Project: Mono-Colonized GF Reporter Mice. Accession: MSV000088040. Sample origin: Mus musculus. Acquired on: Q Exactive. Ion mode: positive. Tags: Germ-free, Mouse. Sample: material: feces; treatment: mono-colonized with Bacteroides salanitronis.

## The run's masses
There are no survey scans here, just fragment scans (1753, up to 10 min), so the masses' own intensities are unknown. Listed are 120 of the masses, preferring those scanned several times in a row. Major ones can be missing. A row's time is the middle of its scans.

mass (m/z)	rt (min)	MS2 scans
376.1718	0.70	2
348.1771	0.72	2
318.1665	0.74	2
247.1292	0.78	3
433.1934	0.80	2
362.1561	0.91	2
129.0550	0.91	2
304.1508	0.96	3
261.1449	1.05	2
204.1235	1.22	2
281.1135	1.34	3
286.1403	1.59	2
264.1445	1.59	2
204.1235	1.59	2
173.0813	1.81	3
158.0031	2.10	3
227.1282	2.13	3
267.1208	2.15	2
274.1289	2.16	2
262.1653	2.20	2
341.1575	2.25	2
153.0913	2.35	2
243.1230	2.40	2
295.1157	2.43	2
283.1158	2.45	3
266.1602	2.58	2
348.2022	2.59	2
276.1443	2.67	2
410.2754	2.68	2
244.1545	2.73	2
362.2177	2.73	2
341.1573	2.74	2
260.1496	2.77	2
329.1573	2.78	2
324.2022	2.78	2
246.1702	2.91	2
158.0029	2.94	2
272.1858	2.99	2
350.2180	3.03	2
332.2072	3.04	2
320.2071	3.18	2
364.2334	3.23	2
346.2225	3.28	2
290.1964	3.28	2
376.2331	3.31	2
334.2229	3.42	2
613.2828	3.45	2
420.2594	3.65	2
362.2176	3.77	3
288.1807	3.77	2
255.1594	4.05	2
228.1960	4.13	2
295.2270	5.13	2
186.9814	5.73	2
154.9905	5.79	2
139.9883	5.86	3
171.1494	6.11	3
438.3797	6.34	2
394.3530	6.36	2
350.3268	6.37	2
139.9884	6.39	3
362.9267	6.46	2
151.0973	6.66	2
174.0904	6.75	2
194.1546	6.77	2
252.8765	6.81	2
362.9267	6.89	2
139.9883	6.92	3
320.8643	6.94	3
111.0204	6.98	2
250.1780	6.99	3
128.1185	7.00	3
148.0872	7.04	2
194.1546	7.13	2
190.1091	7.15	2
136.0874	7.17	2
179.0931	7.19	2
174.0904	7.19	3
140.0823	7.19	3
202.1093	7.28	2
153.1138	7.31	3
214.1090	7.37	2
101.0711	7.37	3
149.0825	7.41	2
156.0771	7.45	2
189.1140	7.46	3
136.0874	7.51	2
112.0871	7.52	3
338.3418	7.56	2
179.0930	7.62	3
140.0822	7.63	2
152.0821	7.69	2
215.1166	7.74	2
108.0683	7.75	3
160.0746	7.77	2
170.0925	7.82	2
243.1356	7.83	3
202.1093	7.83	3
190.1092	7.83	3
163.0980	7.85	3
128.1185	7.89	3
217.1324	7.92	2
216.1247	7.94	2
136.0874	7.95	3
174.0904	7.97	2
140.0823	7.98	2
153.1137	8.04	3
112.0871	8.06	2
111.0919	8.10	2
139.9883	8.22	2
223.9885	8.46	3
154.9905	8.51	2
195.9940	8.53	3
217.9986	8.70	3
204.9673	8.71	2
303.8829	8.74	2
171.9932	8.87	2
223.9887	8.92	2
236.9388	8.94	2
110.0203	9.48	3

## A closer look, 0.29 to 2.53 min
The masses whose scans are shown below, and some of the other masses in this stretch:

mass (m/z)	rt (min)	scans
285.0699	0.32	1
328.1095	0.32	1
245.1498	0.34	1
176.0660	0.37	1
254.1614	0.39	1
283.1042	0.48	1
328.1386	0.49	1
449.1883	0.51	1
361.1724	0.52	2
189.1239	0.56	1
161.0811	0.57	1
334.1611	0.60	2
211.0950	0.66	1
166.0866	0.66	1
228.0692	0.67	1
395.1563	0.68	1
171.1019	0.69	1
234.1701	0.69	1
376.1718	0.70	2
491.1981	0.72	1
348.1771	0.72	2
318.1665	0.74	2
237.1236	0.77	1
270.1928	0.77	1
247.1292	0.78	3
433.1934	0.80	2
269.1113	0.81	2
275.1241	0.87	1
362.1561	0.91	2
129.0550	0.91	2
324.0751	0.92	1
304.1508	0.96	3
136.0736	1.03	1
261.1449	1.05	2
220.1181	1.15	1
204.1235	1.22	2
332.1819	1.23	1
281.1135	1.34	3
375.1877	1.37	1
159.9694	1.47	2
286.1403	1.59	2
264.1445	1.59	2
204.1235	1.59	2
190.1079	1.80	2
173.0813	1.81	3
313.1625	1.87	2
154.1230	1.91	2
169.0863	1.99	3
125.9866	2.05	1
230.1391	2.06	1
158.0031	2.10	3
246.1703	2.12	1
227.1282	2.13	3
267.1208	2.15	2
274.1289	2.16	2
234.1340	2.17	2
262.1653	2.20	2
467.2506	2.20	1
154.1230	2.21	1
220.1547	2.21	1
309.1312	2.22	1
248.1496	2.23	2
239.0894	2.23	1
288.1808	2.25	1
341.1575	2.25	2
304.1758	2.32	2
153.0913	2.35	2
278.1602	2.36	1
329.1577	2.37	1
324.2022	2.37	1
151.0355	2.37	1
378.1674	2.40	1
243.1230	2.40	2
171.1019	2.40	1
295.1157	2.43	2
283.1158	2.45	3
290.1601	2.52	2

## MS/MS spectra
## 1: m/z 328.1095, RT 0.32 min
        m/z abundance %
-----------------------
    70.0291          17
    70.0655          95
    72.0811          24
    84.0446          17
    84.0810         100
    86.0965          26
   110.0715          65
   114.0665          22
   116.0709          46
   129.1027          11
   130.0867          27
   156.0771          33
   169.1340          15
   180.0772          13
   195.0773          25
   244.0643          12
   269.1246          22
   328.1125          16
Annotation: Low-mass fragments fit 169.1340 C9H17N2O+, 156.0771 C6H10N3O2+, 129.1027 C6H13N2O+, 116.0709 C5H10NO2+, 114.0665 C4H8N3O+, 110.0715 C5H8N3+, 86.0965 C5H12N+, 84.0810 C5H10N+, 84.0446 C4H6NO+, 72.0811 C4H10N+, 70.0655 C4H8N+, 70.0291 C3H4NO+. Commonly read as 110.0715 (histidine immonium), 86.0965 (leucine or isoleucine immonium), 84.0810 (lysine or pipecolate immonium), though other structures fit.

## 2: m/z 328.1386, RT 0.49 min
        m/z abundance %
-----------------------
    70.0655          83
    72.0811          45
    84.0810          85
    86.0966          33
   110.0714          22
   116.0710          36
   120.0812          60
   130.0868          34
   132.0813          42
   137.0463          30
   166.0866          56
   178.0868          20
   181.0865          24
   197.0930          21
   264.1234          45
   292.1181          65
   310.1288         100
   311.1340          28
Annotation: Best ion formula, uncertain: C15H22NO7+. A better scan would help confirm this.
Peak assignments:
m/z 310.1288 C15H20NO6+
m/z 292.1181 C15H18NO5+
m/z 264.1234 C14H18NO4+
m/z 181.0865 C10H13O3+
m/z 178.0868 C10H12NO2+
m/z 166.0866 C9H12NO2+
m/z 132.0813 C9H10N+
m/z 130.0868 C6H12NO2+
m/z 120.0812 C8H10N+
m/z 116.0710 C5H10NO2+
m/z 86.0966 C5H12N+
m/z 84.0810 C5H10N+
m/z 72.0811 C4H10N+
m/z 70.0655 C4H8N+

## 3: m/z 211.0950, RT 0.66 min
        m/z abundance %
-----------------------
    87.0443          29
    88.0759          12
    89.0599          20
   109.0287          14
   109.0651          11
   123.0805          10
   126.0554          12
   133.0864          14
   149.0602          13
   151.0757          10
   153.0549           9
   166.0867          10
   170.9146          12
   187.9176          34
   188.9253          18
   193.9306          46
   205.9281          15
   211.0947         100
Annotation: Low-mass fragments fit 153.0549 C8H9O3+, 133.0864 C6H13O3+, 123.0805 C8H11O+, 109.0651 C7H9O+, 109.0287 C6H5O2+, 89.0599 C4H9O2+, 88.0759 C4H10NO+, 87.0443 C4H7O2+. Commonly read as 133.0864 (polyethylene glycol unit), 89.0599 (polyethylene glycol unit), though other structures fit.

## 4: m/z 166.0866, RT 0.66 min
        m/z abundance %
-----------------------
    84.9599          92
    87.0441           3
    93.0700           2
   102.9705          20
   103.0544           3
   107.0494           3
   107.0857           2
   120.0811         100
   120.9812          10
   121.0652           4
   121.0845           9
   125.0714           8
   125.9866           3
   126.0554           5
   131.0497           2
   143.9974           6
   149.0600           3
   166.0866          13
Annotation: [M+H]+ of C9H11NO2, probably Phenylalanine, NC(Cc1ccccc1)C(=O)O.

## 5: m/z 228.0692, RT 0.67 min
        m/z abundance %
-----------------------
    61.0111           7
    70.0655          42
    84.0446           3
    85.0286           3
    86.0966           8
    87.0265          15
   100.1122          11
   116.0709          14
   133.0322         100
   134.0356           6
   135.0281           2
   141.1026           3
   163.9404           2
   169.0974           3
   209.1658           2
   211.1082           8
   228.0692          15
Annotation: Best ion formula, uncertain: C10H14NO3S+. This ion alone may not settle the call.
Peak assignments:
m/z 228.0692 C10H14NO3S+ precursor
m/z 133.0322 C5H9O2S+
m/z 116.0709 C5H10NO2+
m/z 87.0265 C4H7S+
m/z 70.0655 C4H8N+
m/z 61.0111 C2H5S+

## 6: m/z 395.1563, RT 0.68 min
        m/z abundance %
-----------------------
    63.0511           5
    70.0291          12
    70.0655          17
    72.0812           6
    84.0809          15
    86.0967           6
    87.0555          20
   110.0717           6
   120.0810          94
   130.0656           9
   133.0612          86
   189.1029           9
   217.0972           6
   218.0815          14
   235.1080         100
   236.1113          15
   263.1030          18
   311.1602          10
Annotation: Tentatively Asp-Phe-Asn, NC(=O)CC(NC(=O)C(Cc1ccccc1)NC(=O)C(N)CC(=O)O)C(=O)O or a related isomer (C17H22N4O7, [M+H]+). Class: Polypeptides.
Peak assignments:
m/z 311.1602 C15H23N2O5+
m/z 263.1030 C13H15N2O4+
m/z 235.1080 C12H15N2O3+
m/z 218.0815 C12H12NO3+
m/z 217.0972 C12H13N2O2+
m/z 189.1029 C11H13N2O+
m/z 133.0612 C4H9N2O3+
m/z 130.0656 C9H8N+
m/z 120.0810 C8H10N+
m/z 110.0717 C5H8N3+
m/z 87.0555 C3H7N2O+
m/z 86.0967 C5H12N+
m/z 84.0809 C5H10N+
m/z 72.0812 C4H10N+
m/z 70.0655 C4H8N+
m/z 70.0291 C3H4NO+

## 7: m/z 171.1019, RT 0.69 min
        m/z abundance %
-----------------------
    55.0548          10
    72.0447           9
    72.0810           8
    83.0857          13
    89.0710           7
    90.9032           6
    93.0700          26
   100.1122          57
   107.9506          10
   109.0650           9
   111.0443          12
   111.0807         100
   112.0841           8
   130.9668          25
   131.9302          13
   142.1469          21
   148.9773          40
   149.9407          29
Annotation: C9H15O3+; most likely C9H14O3 as [M+H]+. No structure assigned. Much of the strong signal is not assigned to this ion.

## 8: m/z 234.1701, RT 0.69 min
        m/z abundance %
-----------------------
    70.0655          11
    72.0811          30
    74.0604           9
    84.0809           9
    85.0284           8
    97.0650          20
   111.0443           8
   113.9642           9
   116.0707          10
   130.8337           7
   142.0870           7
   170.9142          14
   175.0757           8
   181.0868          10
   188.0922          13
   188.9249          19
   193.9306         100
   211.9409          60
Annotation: Best ion formula, uncertain: C11H24NO4+. A better scan would help confirm this. Much of the strong signal is not assigned to this ion.

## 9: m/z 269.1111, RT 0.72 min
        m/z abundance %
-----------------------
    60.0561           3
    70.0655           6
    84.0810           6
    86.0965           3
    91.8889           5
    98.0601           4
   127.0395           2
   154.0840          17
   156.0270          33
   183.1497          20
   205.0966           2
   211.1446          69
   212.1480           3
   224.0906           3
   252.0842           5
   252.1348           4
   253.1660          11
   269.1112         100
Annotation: C10H18N2NaO5+; most likely C10H18N2O5 as [M+Na]+. No structure assigned.

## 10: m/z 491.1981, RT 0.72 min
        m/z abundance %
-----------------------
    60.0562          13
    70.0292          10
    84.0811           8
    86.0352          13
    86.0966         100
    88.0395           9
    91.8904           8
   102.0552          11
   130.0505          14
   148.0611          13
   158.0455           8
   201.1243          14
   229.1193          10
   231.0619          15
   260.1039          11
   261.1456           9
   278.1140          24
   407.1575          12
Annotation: C19H31N4O11+; most likely C19H30N4O11 as [M+H]+. No structure assigned.
Ranked candidates for C19H30N4O11 [M+H]+:
CC(C)CC(NC(=O)C(CC(=O)O)NC(=O)C(N)CC(=O)O)C(=O)NC(CCC(=O)O)C(=O)O (in silico) (0.07)
Asp-Leu-Glu-Asp, CC(C)CC(NC(=O)C(N)CC(=O)O)C(=O)NC(CCC(=O)O)C(=O)NC(CC(=O)O)C(=O)O (0.03)
something else (0.90)
Peak assignments:
m/z 407.1575 C18H23N4O7+
m/z 278.1140 C13H16N3O4+
m/z 261.1456 C11H21N2O5+
m/z 260.1039 C13H14N3O3+
m/z 231.0619 C8H11N2O6+
m/z 229.1193 C10H17N2O4+
m/z 201.1243 C9H17N2O3+
m/z 158.0455 C6H8NO4+
m/z 148.0611 C5H10NO4+
m/z 130.0505 C5H8NO3+
m/z 102.0552 C4H8NO2+
m/z 88.0395 C3H6NO2+
m/z 86.0966 C5H12N+
m/z 84.0811 C5H10N+
m/z 70.0292 C3H4NO+

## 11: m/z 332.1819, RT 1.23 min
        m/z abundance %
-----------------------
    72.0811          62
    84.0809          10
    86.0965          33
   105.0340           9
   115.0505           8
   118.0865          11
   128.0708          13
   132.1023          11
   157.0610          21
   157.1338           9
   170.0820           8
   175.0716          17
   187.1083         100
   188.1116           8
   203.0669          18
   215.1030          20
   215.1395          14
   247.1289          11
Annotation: C14H26N3O6+; most likely C14H25N3O6 as [M+H]+. No structure assigned.
Ranked candidates for C14H25N3O6 [M+H]+:
Val-Asp-Val, CC(C)C(N)C(=O)NC(CC(=O)O)C(=O)NC(C(=O)O)C(C)C (0.05)
Asp-Val-Val, CC(C)C(NC(=O)C(NC(=O)C(N)CC(=O)O)C(C)C)C(=O)O (0.05)
something else (0.90)
Peak assignments:
m/z 247.1289 C10H19N2O5+
m/z 215.1395 C10H19N2O3+
m/z 215.1030 C9H15N2O4+
m/z 203.0669 C7H11N2O5+
m/z 187.1083 C8H15N2O3+
m/z 175.0716 C6H11N2O4+
m/z 170.0820 C8H12NO3+
m/z 157.1338 C8H17N2O+
m/z 157.0610 C6H9N2O3+
m/z 132.1023 C6H14NO2+
m/z 128.0708 C6H10NO2+
m/z 118.0865 C5H12NO2+
m/z 115.0505 C4H7N2O2+
m/z 105.0340 C7H5O+
m/z 86.0965 C5H12N+
m/z 84.0809 C5H10N+
m/z 72.0811 C4H10N+

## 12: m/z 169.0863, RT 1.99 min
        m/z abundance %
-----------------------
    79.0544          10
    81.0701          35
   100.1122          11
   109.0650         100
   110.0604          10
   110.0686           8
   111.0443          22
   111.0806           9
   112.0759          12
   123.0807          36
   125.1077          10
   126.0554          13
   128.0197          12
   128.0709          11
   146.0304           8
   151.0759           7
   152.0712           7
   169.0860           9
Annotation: C9H13O3+; most likely C9H12O3 as [M+H]+. No structure assigned.
Ranked candidates for C9H12O3 [M+H]+:
3-methyl-2-(3-oxobutyl)-2H-furan-5-one, CC(=O)CCC1OC(=O)C=C1C (0.09)
3,5-dimethyl-5-(2-oxopropyl)furan-2-one, CC(=O)CC1(C)C=C(C)C(=O)O1 (0.05)
CC(=O)CCC1=C(C)COC1=O (in silico) (0.04)
something else (0.82)
Peak assignments:
m/z 169.0860 C9H13O3+ precursor
m/z 151.0759 C9H11O2+
m/z 123.0807 C8H11O+
m/z 111.0806 C7H11O+
m/z 111.0443 C6H7O2+
m/z 109.0650 C7H9O+
m/z 81.0701 C6H9+
m/z 79.0544 C6H7+

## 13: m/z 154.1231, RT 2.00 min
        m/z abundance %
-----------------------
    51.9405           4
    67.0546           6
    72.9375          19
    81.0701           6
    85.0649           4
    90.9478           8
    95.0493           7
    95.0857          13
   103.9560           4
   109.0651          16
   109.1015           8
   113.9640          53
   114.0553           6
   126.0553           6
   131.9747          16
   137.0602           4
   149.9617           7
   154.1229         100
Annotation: Best ion formula, uncertain: C9H16NO+. A better scan would help confirm this.

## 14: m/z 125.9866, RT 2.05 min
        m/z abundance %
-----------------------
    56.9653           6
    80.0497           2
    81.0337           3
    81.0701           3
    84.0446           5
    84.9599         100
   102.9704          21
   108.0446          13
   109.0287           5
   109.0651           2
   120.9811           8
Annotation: Reads as calcium adduct ion (CaC3H4NO2+).

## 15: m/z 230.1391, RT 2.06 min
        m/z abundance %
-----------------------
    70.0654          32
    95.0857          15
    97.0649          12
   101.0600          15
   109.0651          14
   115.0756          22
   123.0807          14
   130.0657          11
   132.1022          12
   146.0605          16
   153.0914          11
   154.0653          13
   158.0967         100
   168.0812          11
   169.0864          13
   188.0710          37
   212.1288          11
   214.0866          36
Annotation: C11H20NO4+; most likely C11H19NO4 as [M+H]+. No structure assigned.
Peak assignments:
m/z 212.1288 C11H18NO3+
m/z 169.0864 C9H13O3+
m/z 158.0967 C11H12N+
m/z 153.0914 C9H13O2+
m/z 146.0605 C9H8NO+
m/z 132.1022 C6H14NO2+
m/z 130.0657 C9H8N+
m/z 123.0807 C8H11O+
m/z 115.0756 C6H11O2+
m/z 109.0651 C7H9O+
m/z 101.0600 C5H9O2+
m/z 97.0649 C6H9O+
m/z 95.0857 C7H11+
m/z 70.0654 C4H8N+

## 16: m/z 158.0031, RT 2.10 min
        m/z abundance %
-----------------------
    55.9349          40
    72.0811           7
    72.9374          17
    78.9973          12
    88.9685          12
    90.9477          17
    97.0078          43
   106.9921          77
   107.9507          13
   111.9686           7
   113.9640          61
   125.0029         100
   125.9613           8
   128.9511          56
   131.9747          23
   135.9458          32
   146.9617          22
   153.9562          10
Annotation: Reads as iron adduct ion (FeC5H10O2+). A better scan would help confirm this.

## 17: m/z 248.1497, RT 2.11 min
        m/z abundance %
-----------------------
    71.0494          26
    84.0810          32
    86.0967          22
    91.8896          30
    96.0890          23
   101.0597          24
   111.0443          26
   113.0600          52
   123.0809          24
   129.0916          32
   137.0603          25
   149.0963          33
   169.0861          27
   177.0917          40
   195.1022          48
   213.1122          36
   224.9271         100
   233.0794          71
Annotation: Composition C11H22NO5+; not identified further. A better scan would help confirm this.
Peak assignments:
m/z 213.1122 C11H17O4+
m/z 195.1022 C11H15O3+
m/z 177.0917 C11H13O2+
m/z 169.0861 C9H13O3+
m/z 149.0963 C10H13O+
m/z 137.0603 C8H9O2+
m/z 129.0916 C7H13O2+
m/z 123.0809 C8H11O+
m/z 113.0600 C6H9O2+
m/z 111.0443 C6H7O2+
m/z 101.0597 C5H9O2+
m/z 71.0494 C4H7O+

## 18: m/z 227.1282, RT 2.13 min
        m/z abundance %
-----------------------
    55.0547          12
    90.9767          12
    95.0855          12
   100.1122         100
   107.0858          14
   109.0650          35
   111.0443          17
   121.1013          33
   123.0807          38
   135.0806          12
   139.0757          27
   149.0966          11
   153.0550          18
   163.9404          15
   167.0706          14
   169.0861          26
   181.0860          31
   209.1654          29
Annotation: Losses from the precursor: C2H6O to 181.0860, C5H8O4 to 95.0855. Low-mass fragments fit 153.0550 C8H9O3+, 149.0966 C10H13O+, 135.0806 C9H11O+, 123.0807 C8H11O+, 121.1013 C9H13+, 111.0443 C6H7O2+, 109.0650 C7H9O+, 107.0858 C8H11+, 95.0855 C7H11+, 55.0547 C4H7+.

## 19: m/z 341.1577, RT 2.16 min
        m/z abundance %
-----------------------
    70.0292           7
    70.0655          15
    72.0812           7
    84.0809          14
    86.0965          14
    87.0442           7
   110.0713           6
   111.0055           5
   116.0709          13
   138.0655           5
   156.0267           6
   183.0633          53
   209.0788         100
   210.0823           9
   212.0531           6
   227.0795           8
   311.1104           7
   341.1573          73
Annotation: Low-mass fragments fit 116.0709 C5H10NO2+, 110.0713 C5H8N3+, 87.0442 C4H7O2+, 86.0965 C5H12N+, 84.0809 C5H10N+, 72.0812 C4H10N+, 70.0655 C4H8N+, 70.0292 C3H4NO+. Commonly read as 70.0655 (proline immonium), though other structures fit. Candidate ion formulas, none certain: C13H21N6O5+, score 0.13.

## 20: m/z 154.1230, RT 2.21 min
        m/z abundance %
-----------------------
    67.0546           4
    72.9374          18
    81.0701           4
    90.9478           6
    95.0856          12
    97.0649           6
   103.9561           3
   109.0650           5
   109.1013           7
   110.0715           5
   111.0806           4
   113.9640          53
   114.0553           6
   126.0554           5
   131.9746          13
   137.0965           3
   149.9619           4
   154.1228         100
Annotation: Best ion formula, uncertain: C9H16NO+.

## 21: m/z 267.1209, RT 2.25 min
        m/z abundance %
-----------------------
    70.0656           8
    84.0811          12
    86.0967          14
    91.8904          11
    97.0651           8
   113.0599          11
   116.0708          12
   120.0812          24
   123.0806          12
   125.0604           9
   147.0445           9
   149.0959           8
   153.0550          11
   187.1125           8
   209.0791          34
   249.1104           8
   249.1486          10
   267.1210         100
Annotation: Losses from the precursor: H2O to 249.1104. Low-mass fragments fit 125.0604 C7H9O2+, 123.0806 C8H11O+, 120.0812 C8H10N+, 116.0708 C5H10NO2+, 113.0599 C6H9O2+, 97.0651 C6H9O+, 86.0967 C5H12N+, 84.0811 C5H10N+, 70.0656 C4H8N+. Commonly read as 120.0812 (phenylalanine immonium), 86.0967 (leucine or isoleucine immonium), 84.0811 (lysine or pipecolate immonium), though other structures fit.

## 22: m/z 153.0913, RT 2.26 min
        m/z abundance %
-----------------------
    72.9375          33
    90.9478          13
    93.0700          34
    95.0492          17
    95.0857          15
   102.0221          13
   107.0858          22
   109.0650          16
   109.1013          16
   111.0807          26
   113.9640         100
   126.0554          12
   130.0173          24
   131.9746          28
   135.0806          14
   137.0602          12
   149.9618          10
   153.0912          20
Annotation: Composition C9H13O2+; not identified further. Much of the strong signal is not assigned to this ion.

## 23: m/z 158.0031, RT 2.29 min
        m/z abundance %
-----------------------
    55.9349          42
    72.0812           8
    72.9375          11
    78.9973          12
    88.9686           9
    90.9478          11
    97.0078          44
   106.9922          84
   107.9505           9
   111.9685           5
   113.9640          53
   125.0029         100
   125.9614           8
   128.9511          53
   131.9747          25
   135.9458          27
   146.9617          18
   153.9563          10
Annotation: Reads as iron adduct ion (FeC5H10O2+). A better scan would help confirm this.

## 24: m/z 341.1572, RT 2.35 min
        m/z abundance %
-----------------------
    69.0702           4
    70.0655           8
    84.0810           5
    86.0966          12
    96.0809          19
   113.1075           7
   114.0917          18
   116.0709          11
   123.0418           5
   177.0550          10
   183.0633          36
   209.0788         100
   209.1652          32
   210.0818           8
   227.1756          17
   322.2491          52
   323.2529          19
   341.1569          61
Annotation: Low-mass fragments fit 116.0709 C5H10NO2+, 114.0917 C6H12NO+, 113.1075 C6H13N2+, 96.0809 C6H10N+, 86.0966 C5H12N+, 84.0810 C5H10N+, 70.0655 C4H8N+.

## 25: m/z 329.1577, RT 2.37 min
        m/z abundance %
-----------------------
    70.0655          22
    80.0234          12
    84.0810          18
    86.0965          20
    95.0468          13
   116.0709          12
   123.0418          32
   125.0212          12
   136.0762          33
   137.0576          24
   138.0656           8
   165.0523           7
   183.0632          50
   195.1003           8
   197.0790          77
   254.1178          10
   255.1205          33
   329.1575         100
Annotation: Low-mass fragments fit 136.0762 C8H10NO+, 116.0709 C5H10NO2+, 86.0965 C5H12N+, 84.0810 C5H10N+, 70.0655 C4H8N+. Commonly read as 136.0762 (tyrosine immonium), 86.0965 (leucine or isoleucine immonium), 84.0810 (lysine or pipecolate immonium), though other structures fit.

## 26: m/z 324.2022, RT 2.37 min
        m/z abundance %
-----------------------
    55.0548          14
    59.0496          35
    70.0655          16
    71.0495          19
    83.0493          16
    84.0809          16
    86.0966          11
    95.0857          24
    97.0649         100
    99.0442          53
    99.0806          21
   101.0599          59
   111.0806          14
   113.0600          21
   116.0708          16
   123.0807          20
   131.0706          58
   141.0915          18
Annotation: C14H30NO7+; most likely C14H26O7 as [M+NH4]+. No structure assigned.
Peak assignments:
m/z 141.0915 C8H13O2+
m/z 131.0706 C6H11O3+
m/z 123.0807 C8H11O+
m/z 113.0600 C6H9O2+
m/z 111.0806 C7H11O+
m/z 101.0599 C5H9O2+
m/z 99.0806 C6H11O+
m/z 99.0442 C5H7O2+
m/z 97.0649 C6H9O+
m/z 95.0857 C7H11+
m/z 83.0493 C5H7O+
m/z 71.0495 C4H7O+
m/z 59.0496 C3H7O+
m/z 55.0548 C4H7+

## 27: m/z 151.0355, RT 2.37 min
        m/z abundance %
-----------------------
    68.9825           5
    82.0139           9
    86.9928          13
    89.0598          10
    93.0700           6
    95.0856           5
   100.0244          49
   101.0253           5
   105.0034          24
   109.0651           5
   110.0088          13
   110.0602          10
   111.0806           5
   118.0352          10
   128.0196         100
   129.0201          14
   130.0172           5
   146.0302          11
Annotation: Reads as magnesium adduct ion (MgC5H7N2O2+).

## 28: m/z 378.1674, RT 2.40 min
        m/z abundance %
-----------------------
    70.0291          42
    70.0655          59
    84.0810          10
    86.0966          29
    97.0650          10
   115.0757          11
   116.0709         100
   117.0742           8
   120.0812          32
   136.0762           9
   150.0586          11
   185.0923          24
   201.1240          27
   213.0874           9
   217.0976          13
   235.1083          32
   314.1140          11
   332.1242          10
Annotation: C18H24N3O6+; most likely C18H23N3O6 as [M+H]+. No structure assigned.
Ranked candidates for C18H23N3O6 [M+H]+:
Asp-Phe-Pro, NC(CC(=O)O)C(=O)NC(Cc1ccccc1)C(=O)N1CCCC1C(=O)O (0.43)
something else (0.57)
Peak assignments:
m/z 332.1242 C16H18N3O5+
m/z 314.1140 C16H16N3O4+
m/z 235.1083 C12H15N2O3+
m/z 217.0976 C12H13N2O2+
m/z 213.0874 C9H13N2O4+
m/z 201.1240 C9H17N2O3+
m/z 185.0923 C8H13N2O3+
m/z 136.0762 C8H10NO+
m/z 120.0812 C8H10N+
m/z 116.0709 C5H10NO2+
m/z 115.0757 C6H11O2+
m/z 97.0650 C6H9O+
m/z 86.0966 C5H12N+
m/z 84.0810 C5H10N+
m/z 70.0655 C4H8N+
m/z 70.0291 C3H4NO+

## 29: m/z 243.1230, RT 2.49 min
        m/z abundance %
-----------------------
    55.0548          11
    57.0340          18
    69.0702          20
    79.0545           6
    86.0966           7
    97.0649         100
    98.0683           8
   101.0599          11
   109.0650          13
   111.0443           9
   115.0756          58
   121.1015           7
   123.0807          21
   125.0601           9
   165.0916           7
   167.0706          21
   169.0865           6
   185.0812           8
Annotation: C12H19O5+; most likely C12H18O5 as [M+H]+. No structure assigned.
Peak assignments:
m/z 185.0812 C9H13O4+
m/z 169.0865 C9H13O3+
m/z 167.0706 C9H11O3+
m/z 165.0916 C10H13O2+
m/z 125.0601 C7H9O2+
m/z 123.0807 C8H11O+
m/z 121.1015 C9H13+
m/z 115.0756 C6H11O2+
m/z 111.0443 C6H7O2+
m/z 109.0650 C7H9O+
m/z 101.0599 C5H9O2+
m/z 97.0649 C6H9O+
m/z 79.0545 C6H7+
m/z 69.0702 C5H9+
m/z 57.0340 C3H5O+
m/z 55.0548 C4H7+

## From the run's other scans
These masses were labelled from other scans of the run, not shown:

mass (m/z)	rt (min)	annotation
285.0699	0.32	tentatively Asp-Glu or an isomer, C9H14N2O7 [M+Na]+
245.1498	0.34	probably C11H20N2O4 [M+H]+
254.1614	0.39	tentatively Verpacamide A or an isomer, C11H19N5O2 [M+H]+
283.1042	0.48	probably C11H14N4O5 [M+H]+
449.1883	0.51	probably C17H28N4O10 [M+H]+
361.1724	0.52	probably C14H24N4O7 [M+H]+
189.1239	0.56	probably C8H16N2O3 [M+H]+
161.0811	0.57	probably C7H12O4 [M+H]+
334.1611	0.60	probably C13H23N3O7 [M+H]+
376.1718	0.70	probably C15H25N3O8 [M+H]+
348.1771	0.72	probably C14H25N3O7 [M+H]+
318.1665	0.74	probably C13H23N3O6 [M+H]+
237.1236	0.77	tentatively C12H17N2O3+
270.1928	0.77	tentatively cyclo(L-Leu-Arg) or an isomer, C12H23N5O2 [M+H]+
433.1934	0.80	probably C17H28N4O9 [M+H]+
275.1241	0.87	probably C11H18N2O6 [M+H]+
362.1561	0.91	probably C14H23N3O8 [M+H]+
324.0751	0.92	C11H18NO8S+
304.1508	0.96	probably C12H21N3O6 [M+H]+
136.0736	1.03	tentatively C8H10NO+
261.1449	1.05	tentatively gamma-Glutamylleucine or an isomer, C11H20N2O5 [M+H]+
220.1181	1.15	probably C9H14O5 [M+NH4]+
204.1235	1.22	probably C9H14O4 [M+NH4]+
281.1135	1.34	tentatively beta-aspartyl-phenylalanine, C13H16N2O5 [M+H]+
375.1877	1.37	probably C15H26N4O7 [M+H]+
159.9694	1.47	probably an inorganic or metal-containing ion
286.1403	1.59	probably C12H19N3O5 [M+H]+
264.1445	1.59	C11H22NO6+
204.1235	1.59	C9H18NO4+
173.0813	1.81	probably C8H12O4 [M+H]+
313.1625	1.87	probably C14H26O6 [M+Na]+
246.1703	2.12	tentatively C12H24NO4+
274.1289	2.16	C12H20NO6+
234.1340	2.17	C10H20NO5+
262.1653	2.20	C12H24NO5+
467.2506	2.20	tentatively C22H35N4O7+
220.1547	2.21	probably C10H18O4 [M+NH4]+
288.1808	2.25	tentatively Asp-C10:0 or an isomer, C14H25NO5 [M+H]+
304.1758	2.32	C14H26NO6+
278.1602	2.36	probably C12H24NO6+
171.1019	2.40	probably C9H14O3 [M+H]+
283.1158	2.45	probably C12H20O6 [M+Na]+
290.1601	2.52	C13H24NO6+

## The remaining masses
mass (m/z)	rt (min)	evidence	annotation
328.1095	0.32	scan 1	no label
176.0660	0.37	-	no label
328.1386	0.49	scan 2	tentatively C15H22NO7+
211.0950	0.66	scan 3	no label
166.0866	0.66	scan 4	likely Phenylalanine, C9H11NO2 [M+H]+
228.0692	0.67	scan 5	tentatively C10H14NO3S+
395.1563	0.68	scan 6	tentatively Asp-Phe-Asn or an isomer, C17H22N4O7 [M+H]+
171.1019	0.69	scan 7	probably C9H14O3 [M+H]+ (the spectrum may be mixed)
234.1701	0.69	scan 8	tentatively C11H24NO4+ (the spectrum may be mixed)
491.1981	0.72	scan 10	probably C19H30N4O11 [M+H]+
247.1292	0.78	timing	probably [M+H]+ of the molecule that gives 269.1113 (C10H18N2O5)
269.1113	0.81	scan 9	probably C10H18N2O5 [M+Na]+
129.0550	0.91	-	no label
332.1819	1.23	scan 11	probably C14H25N3O6 [M+H]+
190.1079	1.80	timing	probably [M+NH4]+ of the molecule that gives 173.0813 (C8H12O4)
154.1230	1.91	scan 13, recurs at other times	tentatively C9H16NO+ (perhaps background, or a peak's tail)
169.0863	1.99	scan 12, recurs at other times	probably C9H12O3 [M+H]+ (perhaps background, or a peak's tail)
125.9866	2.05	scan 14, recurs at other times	probably a calcium adduct ion (perhaps background, or a peak's tail)
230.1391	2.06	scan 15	probably C11H19NO4 [M+H]+
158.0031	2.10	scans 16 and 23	probably an iron adduct ion
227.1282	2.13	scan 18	no label
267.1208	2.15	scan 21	no label
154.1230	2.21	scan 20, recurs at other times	tentatively C9H16NO+ (perhaps background, or a peak's tail)
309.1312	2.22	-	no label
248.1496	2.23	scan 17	probably C11H22NO5+
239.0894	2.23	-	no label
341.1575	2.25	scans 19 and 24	no label
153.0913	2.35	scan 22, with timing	probably [M+H-H2O]+ of the molecule that gives 171.1019 (C9H14O3)
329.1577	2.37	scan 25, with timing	probably [M+Na]+ of the molecule that gives 324.2022 (C14H26O7)
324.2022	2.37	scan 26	probably C14H26O7 [M+NH4]+
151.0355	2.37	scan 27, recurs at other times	probably a magnesium adduct ion (perhaps background, or a peak's tail)
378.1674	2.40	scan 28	probably C18H23N3O6 [M+H]+
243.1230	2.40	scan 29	probably C12H18O5 [M+H]+
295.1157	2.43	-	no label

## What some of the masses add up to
- At 0.81 min, 2 masses probably come from one molecule, C10H18N2O5: 269.1113 [M+Na]+ and 247.1292 [M+H]+.
- At 1.81 min, 2 masses probably come from one molecule, C8H12O4: 173.0813 [M+H]+ and 190.1079 [M+NH4]+.
- At 2.37 min, 2 masses probably come from one molecule, C14H26O7: 324.2022 [M+NH4]+ and 329.1577 [M+Na]+.
- At 2.40 min, 2 masses probably come from one molecule, C9H14O3: 171.1019 [M+H]+ and 153.0913 [M+H-H2O]+.